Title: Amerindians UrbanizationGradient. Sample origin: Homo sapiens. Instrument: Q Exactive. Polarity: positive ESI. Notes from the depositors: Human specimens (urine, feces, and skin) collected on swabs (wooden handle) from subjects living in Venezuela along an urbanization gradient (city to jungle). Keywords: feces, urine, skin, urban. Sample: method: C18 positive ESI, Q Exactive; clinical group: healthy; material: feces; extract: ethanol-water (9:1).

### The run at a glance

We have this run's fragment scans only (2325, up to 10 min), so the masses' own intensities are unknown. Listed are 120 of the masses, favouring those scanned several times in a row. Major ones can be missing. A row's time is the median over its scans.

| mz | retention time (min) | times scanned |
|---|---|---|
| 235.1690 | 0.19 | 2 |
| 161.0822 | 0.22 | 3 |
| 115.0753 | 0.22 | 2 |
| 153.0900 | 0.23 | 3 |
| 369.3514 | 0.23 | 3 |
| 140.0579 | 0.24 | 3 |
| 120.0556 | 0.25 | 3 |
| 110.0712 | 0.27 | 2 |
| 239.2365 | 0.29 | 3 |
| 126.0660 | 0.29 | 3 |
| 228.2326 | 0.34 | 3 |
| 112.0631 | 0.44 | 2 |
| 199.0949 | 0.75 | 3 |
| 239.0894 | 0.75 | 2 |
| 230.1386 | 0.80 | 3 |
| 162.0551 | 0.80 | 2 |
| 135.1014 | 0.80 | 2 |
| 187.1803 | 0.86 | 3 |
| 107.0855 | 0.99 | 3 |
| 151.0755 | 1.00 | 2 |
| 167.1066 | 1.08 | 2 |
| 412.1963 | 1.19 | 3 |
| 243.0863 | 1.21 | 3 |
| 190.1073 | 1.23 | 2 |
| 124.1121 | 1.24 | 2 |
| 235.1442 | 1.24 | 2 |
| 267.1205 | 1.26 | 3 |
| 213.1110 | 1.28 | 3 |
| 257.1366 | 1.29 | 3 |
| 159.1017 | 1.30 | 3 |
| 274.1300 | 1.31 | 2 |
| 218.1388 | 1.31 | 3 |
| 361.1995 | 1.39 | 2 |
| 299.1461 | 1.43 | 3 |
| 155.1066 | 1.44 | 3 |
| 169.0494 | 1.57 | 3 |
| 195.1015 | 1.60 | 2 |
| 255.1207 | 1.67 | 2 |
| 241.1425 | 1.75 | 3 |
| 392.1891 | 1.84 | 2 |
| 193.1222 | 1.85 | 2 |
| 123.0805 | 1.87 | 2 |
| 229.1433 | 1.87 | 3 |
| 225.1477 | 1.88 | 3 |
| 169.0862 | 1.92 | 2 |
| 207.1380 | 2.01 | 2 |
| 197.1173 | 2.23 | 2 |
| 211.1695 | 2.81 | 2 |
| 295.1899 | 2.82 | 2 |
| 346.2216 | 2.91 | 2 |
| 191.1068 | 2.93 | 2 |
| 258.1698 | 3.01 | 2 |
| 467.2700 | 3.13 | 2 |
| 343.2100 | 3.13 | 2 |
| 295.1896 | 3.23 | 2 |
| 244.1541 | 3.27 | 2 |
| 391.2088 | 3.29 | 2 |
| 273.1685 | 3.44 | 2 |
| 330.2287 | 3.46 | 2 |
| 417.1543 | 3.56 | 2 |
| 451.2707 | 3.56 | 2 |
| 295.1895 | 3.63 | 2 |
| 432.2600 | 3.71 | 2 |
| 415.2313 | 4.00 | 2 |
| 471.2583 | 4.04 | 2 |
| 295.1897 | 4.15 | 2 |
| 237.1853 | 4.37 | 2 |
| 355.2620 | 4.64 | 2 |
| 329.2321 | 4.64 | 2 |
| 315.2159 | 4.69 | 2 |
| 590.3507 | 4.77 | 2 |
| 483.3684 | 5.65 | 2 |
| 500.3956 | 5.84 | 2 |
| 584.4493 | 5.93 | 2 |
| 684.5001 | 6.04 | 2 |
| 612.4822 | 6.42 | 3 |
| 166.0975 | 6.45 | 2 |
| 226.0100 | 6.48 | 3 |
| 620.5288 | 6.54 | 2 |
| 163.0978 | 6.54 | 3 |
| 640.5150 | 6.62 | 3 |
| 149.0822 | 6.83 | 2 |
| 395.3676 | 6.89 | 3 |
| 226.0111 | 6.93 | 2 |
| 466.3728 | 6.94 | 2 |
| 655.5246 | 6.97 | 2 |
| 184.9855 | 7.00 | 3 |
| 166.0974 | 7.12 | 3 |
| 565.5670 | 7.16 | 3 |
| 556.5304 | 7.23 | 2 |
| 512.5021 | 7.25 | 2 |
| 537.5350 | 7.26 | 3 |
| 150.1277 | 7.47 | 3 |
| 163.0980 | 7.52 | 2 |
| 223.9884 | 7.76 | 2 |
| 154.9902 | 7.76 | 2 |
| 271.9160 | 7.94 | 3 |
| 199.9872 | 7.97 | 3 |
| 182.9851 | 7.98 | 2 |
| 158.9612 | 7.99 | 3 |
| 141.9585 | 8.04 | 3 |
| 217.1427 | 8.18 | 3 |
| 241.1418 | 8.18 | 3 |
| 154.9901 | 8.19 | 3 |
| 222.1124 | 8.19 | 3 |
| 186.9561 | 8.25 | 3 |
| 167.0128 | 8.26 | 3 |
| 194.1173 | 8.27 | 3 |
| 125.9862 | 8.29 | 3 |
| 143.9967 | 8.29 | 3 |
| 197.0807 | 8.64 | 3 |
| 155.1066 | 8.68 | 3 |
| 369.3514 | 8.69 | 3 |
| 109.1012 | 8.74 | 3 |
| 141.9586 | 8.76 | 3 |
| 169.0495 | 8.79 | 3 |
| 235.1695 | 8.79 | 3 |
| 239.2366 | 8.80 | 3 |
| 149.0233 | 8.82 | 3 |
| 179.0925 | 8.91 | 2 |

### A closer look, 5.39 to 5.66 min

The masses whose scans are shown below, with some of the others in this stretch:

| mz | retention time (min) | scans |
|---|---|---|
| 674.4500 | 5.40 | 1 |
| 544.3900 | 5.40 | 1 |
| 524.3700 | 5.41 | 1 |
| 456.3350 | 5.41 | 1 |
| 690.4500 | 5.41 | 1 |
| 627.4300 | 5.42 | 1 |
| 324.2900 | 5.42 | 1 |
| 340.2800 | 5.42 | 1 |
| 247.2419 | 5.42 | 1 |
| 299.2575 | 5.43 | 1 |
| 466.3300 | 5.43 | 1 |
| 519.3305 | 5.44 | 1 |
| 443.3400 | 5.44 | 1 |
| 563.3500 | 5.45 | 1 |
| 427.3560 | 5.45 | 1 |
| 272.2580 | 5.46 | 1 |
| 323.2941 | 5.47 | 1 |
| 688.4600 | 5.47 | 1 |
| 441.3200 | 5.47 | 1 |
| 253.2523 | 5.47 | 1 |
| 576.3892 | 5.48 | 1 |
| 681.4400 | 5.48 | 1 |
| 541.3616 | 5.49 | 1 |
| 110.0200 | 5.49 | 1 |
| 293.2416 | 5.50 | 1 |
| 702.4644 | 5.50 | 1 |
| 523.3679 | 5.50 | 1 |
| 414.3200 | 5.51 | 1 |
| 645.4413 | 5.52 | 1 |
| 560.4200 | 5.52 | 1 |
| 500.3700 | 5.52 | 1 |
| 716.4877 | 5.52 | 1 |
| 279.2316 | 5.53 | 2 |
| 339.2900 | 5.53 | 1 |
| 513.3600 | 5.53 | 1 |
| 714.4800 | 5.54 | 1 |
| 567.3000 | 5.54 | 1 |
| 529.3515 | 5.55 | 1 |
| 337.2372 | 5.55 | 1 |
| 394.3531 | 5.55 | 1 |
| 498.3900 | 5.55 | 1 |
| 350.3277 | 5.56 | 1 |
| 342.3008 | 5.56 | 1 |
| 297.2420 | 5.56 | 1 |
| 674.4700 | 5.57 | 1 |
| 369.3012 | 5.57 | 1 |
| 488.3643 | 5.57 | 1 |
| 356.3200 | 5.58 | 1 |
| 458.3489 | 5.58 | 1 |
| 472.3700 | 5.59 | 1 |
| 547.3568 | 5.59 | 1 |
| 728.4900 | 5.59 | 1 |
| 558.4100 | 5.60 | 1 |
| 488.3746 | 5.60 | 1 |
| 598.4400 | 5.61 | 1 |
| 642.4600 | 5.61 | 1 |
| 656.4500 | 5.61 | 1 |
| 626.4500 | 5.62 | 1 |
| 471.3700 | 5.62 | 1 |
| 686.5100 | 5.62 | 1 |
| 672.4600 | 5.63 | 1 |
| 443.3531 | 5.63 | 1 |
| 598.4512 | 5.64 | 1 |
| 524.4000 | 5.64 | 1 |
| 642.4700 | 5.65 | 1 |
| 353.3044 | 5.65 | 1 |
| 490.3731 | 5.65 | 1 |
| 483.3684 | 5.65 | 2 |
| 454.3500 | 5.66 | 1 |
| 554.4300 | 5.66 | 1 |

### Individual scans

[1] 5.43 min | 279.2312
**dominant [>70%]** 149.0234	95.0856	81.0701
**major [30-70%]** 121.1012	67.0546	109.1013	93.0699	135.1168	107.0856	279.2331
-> Ion formula C18H31O2+; adduct and structure open. Class: Fatty Acyls. May be an in-source fragment.
Assigned peaks:
- 67.0546 = C5H7+
- 81.0701 = C6H9+
- 93.0699 = C7H9+
- 95.0856 = C7H11+
- 107.0856 = C8H11+
- 109.1013 = C8H13+
- 135.1168 = C10H15+
- 279.2331 = precursor

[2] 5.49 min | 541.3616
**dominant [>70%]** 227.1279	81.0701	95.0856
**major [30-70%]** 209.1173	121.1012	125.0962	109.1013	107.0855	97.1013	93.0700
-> Ion formula probably C28H55NaO6P+. This ion alone may not settle the call.
Assigned peaks:
- 81.0701 = C6H9+
- 93.0700 = C7H9+
- 95.0856 = C7H11+
- 97.1013 = C7H13+
- 107.0855 = C8H11+
- 109.1013 = C8H13+
- 209.1173 = C12H17O3+

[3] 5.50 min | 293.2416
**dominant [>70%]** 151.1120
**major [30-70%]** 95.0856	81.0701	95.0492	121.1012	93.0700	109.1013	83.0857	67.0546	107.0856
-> By mass alone: 93.0700 C7H9+, 83.0857 C6H11+, 81.0701 C6H9+, 67.0546 C5H7+.

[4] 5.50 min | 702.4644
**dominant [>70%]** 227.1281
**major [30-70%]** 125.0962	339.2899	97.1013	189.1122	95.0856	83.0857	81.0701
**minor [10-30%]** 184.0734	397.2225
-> By mass alone: 97.1013 C7H13+, 95.0856 C7H11+, 83.0857 C6H11+, 81.0701 C6H9+.

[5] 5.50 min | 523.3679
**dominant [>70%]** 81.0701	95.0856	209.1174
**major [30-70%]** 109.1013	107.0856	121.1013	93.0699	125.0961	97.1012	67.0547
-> By mass alone: 109.1013 C8H13+, 107.0856 C8H11+, 97.1012 C7H13+, 95.0856 C7H11+, 93.0699 C7H9+, 81.0701 C6H9+, 67.0547 C5H7+.

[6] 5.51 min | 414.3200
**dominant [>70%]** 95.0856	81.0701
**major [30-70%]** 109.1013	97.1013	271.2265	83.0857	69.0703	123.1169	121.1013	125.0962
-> Ion formula probably C23H44NO5+.
Assigned peaks:
- 69.0703 = C5H9+
- 81.0701 = C6H9+
- 83.0857 = C6H11+
- 95.0856 = C7H11+
- 97.1013 = C7H13+
- 109.1013 = C8H13+
- 123.1169 = C9H15+
- 271.2265 = C16H31O3+

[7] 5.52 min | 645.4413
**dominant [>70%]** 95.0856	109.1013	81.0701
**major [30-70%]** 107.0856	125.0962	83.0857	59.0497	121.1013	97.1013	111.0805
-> By mass alone: 109.1013 C8H13+, 107.0856 C8H11+, 97.1013 C7H13+, 95.0856 C7H11+, 83.0857 C6H11+, 81.0701 C6H9+, 59.0497 C3H7O+. Formula candidates: C31H65O13+, score 0.25.

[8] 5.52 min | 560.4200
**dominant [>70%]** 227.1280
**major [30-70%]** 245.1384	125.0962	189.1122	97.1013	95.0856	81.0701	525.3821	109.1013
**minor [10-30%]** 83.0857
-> Ion formula probably C30H58NO8+.
Assigned peaks:
- 81.0701 = C6H9+
- 83.0857 = C6H11+
- 95.0856 = C7H11+
- 97.1013 = C7H13+
- 109.1013 = C8H13+
- 189.1122 = C9H17O4+
- 227.1280 = C12H19O4+
- 245.1384 = C12H21O5+

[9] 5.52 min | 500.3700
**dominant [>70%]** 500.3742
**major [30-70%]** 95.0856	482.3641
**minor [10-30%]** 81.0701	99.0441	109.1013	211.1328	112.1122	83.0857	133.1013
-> By mass alone: 112.1122 C7H14N+, 109.1013 C8H13+, 95.0856 C7H11+, 83.0857 C6H11+, 81.0701 C6H9+.

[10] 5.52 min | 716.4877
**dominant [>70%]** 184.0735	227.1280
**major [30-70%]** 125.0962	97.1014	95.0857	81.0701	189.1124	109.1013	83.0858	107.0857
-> By mass alone: 109.1013 C8H13+, 107.0857 C8H11+, 97.1014 C7H13+, 95.0857 C7H11+, 83.0858 C6H11+, 81.0701 C6H9+. Formula candidates: C38H71NO9P+, score 0.43; C45H66NO6+, score 0.26.

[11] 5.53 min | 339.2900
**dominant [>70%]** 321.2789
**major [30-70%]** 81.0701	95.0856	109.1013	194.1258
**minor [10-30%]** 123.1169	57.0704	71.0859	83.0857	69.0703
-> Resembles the [M+H]+ spectrum of FA 18:2 (m/z 281.2475); the precursor differs by +C3H6O. Formula C21H38O3, [M+H]+. The scaffold is a hypothesis.
Assigned peaks:
- 57.0704 = C4H9+
- 69.0703 = C5H9+
- 71.0859 = C5H11+
- 81.0701 = C6H9+
- 83.0857 = C6H11+
- 95.0856 = C7H11+
- 109.1013 = C8H13+
- 123.1169 = C9H15+
- 321.2789 = C21H37O2+

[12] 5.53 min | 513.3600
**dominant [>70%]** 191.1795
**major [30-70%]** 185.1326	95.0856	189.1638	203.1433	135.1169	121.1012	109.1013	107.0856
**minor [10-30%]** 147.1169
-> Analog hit: 3-O-acetyl-11-hydroxy-beta-boswellic acid | CC(=O)OC1CCC2(C)C(CCC3(C)C2C(O)C=C2C4C(C)C(C)CCC4(C)CCC23C)C1(C)C(=O)O | [M+H-H2O]+ | delta +15.9949 | +O. That gives C32H49O5+. The formula is firmer than the structure.
Assigned peaks:
- 95.0856 = C7H11+
- 107.0856 = C8H11+
- 109.1013 = C8H13+
- 135.1169 = C10H15+
- 147.1169 = C11H15+
- 185.1326 = C14H17+
- 189.1638 = C14H21+
- 191.1795 = C14H23+
- 203.1433 = C14H19O+

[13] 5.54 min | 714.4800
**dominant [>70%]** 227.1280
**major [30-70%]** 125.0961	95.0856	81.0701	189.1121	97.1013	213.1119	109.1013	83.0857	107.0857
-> Ion formula probably C38H68NO11+.
Assigned peaks:
- 81.0701 = C6H9+
- 83.0857 = C6H11+
- 95.0856 = C7H11+
- 97.1013 = C7H13+
- 107.0857 = C8H11+
- 109.1013 = C8H13+
- 189.1121 = C9H17O4+
- 213.1119 = C11H17O4+
- 227.1280 = C12H19O4+

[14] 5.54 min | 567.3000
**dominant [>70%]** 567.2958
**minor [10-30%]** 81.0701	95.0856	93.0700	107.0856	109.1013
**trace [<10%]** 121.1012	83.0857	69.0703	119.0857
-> By mass alone: 119.0857 C9H11+, 109.1013 C8H13+, 107.0856 C8H11+, 95.0856 C7H11+, 93.0700 C7H9+, 83.0857 C6H11+, 81.0701 C6H9+, 69.0703 C5H9+.

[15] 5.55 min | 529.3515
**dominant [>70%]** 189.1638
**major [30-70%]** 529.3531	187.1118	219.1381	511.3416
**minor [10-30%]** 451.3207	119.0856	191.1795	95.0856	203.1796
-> Ion formula probably C30H50NaO6+. This scan alone may not settle the call.
Assigned peaks:
- 95.0856 = C7H11+
- 119.0856 = C9H11+
- 187.1118 = C13H15O+
- 189.1638 = C14H21+
- 191.1795 = C14H23+
- 203.1796 = C15H23+
- 219.1381 = C14H19O2+
- 511.3416 = C30H48NaO5+
- 529.3531 = precursor

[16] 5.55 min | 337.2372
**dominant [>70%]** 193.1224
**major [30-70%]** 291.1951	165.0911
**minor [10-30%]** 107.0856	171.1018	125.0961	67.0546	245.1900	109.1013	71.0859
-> Ion formula C20H33O4+; adduct and structure open.
Assigned peaks:
- 67.0546 = C5H7+
- 71.0859 = C5H11+
- 107.0856 = C8H11+
- 109.1013 = C8H13+
- 165.0911 = C10H13O2+
- 171.1018 = C9H15O3+
- 193.1224 = C12H17O2+
- 245.1900 = C17H25O+
- 291.1951 = C18H27O3+

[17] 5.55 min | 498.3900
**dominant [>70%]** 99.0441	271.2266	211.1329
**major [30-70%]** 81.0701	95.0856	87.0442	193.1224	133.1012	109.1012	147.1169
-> By mass alone: 147.1169 C11H15+, 109.1012 C8H13+, 95.0856 C7H11+, 87.0442 C4H7O2+, 81.0701 C6H9+. Formula candidates: C27H52N3O5+, score 0.29.

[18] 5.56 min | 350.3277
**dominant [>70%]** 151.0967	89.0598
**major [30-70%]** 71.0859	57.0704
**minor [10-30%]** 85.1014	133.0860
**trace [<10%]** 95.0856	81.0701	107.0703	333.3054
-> [M+NH4]+ of C19H40O4; a weak lead is 2-[2-(2-tridecoxyethoxy)ethoxy]ethanol, CCCCCCCCCCCCCOCCOCCOCCO or something close to it.
Assigned peaks:
- 57.0704 = C4H9+
- 71.0859 = C5H11+
- 81.0701 = C6H9+
- 85.1014 = C6H13+
- 95.0856 = C7H11+
- 107.0703 = C4H11O3+
- 151.0967 = C6H15O4+

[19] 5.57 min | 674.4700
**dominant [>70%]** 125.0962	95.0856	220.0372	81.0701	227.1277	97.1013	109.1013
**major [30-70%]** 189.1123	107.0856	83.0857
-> By mass alone: 109.1013 C8H13+, 107.0856 C8H11+, 97.1013 C7H13+, 95.0856 C7H11+, 83.0857 C6H11+, 81.0701 C6H9+.

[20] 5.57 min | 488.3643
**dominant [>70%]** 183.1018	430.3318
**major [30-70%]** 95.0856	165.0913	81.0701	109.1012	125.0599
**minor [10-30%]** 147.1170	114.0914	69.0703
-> By mass alone: 147.1170 C11H15+, 125.0599 C7H9O2+, 109.1012 C8H13+, 95.0856 C7H11+, 81.0701 C6H9+, 69.0703 C5H9+.

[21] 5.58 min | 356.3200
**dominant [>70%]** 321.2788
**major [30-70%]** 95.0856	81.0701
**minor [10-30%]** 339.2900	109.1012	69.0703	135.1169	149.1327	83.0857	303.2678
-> By mass alone: 149.1327 C11H17+, 135.1169 C10H15+, 109.1012 C8H13+, 95.0856 C7H11+, 83.0857 C6H11+, 81.0701 C6H9+, 69.0703 C5H9+.

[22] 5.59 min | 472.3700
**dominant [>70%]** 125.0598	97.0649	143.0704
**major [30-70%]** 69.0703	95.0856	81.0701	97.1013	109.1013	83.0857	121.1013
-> By mass alone: 125.0598 C7H9O2+, 109.1013 C8H13+, 97.1013 C7H13+, 97.0649 C6H9O+, 95.0856 C7H11+, 83.0857 C6H11+, 81.0701 C6H9+, 69.0703 C5H9+.

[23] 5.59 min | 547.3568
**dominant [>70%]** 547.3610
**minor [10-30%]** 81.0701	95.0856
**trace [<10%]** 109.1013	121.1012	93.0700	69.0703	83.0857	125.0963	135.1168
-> By mass alone: 135.1168 C10H15+, 109.1013 C8H13+, 95.0856 C7H11+, 93.0700 C7H9+, 83.0857 C6H11+, 81.0701 C6H9+, 69.0703 C5H9+. Formula candidates: C39H47O2+, score 0.40; C31H51N2O4S+, score 0.32.

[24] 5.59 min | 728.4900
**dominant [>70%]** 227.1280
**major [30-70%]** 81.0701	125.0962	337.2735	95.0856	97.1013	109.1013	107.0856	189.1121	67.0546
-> Ion formula probably C39H70NO11+.
Assigned peaks:
- 67.0546 = C5H7+
- 81.0701 = C6H9+
- 95.0856 = C7H11+
- 97.1013 = C7H13+
- 107.0856 = C8H11+
- 109.1013 = C8H13+
- 189.1121 = C9H17O4+
- 227.1280 = C12H19O4+
- 337.2735 = C21H37O3+

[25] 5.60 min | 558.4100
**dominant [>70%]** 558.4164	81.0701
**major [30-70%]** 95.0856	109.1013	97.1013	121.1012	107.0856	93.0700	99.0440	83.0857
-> By mass alone: 109.1013 C8H13+, 107.0856 C8H11+, 97.1013 C7H13+, 95.0856 C7H11+, 93.0700 C7H9+, 83.0857 C6H11+, 81.0701 C6H9+.

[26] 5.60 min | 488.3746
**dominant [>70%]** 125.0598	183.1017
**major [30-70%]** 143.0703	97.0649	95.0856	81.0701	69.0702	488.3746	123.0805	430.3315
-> Ion formula probably C30H50NO4+.
Assigned peaks:
- 69.0702 = C5H9+
- 81.0701 = C6H9+
- 95.0856 = C7H11+
- 97.0649 = C6H9O+
- 125.0598 = C7H9O2+
- 143.0703 = C7H11O3+
- 183.1017 = C10H15O3+
- 430.3315 = C27H44NO3+
- 488.3746 = precursor

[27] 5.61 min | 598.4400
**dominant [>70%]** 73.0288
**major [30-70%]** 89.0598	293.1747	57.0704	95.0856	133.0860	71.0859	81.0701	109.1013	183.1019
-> By mass alone: 109.1013 C8H13+, 95.0856 C7H11+, 89.0598 C4H9O2+, 81.0701 C6H9+, 73.0288 C3H5O2+, 71.0859 C5H11+, 57.0704 C4H9+.

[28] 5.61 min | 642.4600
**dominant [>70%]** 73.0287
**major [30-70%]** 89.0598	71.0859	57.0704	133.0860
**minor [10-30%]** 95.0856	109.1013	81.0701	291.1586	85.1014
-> By mass alone: 109.1013 C8H13+, 95.0856 C7H11+, 89.0598 C4H9O2+, 85.1014 C6H13+, 81.0701 C6H9+, 73.0287 C3H5O2+, 71.0859 C5H11+, 57.0704 C4H9+. Formula candidates: C35H64NO9+, score 0.18.

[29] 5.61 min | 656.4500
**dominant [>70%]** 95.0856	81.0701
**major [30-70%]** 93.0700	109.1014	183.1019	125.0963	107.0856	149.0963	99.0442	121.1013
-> By mass alone: 109.1014 C8H13+, 107.0856 C8H11+, 99.0442 C5H7O2+, 95.0856 C7H11+, 93.0700 C7H9+, 81.0701 C6H9+. Formula candidates: C39H62NO7+, score 0.26.

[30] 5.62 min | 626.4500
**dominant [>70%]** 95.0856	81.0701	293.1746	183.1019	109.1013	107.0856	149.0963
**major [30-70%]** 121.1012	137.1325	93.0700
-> C31H64NO11+; most likely C31H60O11 as [M+NH4]+. No structure assigned. This scan alone may not settle the call.
Assigned peaks:
- 81.0701 = C6H9+
- 93.0700 = C7H9+
- 95.0856 = C7H11+
- 107.0856 = C8H11+
- 109.1013 = C8H13+
- 137.1325 = C10H17+
- 183.1019 = C10H15O3+
- 293.1746 = C17H25O4+

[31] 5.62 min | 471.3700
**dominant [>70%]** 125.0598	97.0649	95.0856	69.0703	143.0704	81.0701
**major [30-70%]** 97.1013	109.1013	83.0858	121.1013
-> By mass alone: 143.0704 C7H11O3+, 125.0598 C7H9O2+, 109.1013 C8H13+, 97.1013 C7H13+, 97.0649 C6H9O+, 95.0856 C7H11+, 83.0858 C6H11+, 81.0701 C6H9+, 69.0703 C5H9+. Formula candidates: C27H51O6+, score 0.39.

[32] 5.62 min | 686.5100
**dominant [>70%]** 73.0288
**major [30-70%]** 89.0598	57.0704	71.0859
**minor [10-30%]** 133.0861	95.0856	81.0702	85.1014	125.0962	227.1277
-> By mass alone: 95.0856 C7H11+, 89.0598 C4H9O2+, 85.1014 C6H13+, 81.0702 C6H9+, 73.0288 C3H5O2+, 71.0859 C5H11+, 57.0704 C4H9+.

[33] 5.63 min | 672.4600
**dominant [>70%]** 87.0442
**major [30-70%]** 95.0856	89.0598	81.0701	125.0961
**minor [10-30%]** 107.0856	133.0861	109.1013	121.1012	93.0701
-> Probably PE 29:0, C34H68NO8P, as [M+Na]+. This ion alone may not settle the call.
Assigned peaks:
- 81.0701 = C6H9+
- 87.0442 = C4H7O2+
- 93.0701 = C7H9+
- 95.0856 = C7H11+
- 107.0856 = C8H11+
- 109.1013 = C8H13+

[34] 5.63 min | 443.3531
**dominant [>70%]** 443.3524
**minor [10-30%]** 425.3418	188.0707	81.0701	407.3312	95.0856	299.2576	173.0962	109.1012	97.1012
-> C29H47O3+; most likely C29H46O3 as [M+H]+. No structure assigned.
Assigned peaks:
- 81.0701 = C6H9+
- 95.0856 = C7H11+
- 97.1012 = C7H13+
- 109.1012 = C8H13+
- 173.0962 = C12H13O+
- 299.2576 = C18H35O3+
- 407.3312 = C29H43O+
- 425.3418 = C29H45O2+
- 443.3524 = precursor

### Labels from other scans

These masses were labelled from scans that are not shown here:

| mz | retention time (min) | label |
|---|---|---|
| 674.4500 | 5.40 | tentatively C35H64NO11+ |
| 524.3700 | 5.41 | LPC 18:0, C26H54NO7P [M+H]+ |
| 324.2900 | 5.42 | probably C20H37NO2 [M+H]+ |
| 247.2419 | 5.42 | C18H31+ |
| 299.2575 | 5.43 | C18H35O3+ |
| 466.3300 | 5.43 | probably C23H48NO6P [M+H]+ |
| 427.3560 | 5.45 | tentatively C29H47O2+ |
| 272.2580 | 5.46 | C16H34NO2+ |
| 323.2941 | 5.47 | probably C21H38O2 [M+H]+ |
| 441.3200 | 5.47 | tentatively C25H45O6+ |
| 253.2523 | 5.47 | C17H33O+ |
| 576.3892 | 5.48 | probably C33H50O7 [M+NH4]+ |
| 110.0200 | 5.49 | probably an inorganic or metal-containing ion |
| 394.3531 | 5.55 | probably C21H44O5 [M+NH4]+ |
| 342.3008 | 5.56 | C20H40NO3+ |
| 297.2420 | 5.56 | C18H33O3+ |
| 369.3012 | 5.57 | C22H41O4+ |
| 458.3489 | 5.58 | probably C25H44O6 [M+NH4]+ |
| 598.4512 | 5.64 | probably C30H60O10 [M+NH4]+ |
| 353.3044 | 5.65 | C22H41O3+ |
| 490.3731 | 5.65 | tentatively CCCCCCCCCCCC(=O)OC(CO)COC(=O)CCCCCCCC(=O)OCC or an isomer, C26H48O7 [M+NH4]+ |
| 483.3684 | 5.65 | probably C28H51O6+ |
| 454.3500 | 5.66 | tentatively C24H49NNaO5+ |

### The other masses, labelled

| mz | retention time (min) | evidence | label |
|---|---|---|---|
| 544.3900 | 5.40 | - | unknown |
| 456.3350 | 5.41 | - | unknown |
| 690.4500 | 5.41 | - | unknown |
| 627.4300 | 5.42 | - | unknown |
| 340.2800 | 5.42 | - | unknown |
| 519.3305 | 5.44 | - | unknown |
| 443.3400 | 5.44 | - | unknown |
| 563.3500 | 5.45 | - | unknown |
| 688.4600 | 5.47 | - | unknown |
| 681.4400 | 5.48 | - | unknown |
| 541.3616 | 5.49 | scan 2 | tentatively C28H55NaO6P+ |
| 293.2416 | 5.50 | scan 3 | unknown |
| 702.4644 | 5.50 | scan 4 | unknown |
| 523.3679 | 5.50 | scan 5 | unknown |
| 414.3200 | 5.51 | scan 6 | tentatively C23H44NO5+ |
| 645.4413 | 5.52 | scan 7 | unknown |
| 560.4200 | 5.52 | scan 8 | tentatively C30H58NO8+ |
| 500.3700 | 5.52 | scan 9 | unknown |
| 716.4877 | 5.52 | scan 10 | unknown |
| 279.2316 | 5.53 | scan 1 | C18H31O2+ |
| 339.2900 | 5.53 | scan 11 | probably C21H38O3 [M+H]+ |
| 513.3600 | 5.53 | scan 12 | C32H49O5+ |
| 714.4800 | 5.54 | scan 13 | tentatively C38H68NO11+ |
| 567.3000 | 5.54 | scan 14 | unknown |
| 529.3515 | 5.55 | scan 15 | tentatively C30H50NaO6+ |
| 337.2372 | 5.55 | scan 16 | C20H33O4+ |
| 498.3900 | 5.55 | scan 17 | unknown |
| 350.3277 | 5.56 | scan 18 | tentatively 2-[2-(2-tridecoxyethoxy)ethoxy]ethanol or an isomer, C19H40O4 [M+NH4]+, usually a lab contaminant |
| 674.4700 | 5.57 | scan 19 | unknown |
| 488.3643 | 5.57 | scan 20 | unknown |
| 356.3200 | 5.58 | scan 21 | unknown |
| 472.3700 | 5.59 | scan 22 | unknown |
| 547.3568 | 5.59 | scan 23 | unknown |
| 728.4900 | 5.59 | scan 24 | tentatively C39H70NO11+ |
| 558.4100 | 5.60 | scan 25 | unknown |
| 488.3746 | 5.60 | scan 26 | tentatively C30H50NO4+ |
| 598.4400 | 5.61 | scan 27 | unknown |
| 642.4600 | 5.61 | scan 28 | unknown |
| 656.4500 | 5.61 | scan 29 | unknown |
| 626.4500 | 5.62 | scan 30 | probably C31H60O11 [M+NH4]+ |
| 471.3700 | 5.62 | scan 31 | unknown |
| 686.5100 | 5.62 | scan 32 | unknown |
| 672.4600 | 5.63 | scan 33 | likely PE 29:0, C34H68NO8P [M+Na]+ |
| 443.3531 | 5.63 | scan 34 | probably C29H46O3 [M+H]+ |
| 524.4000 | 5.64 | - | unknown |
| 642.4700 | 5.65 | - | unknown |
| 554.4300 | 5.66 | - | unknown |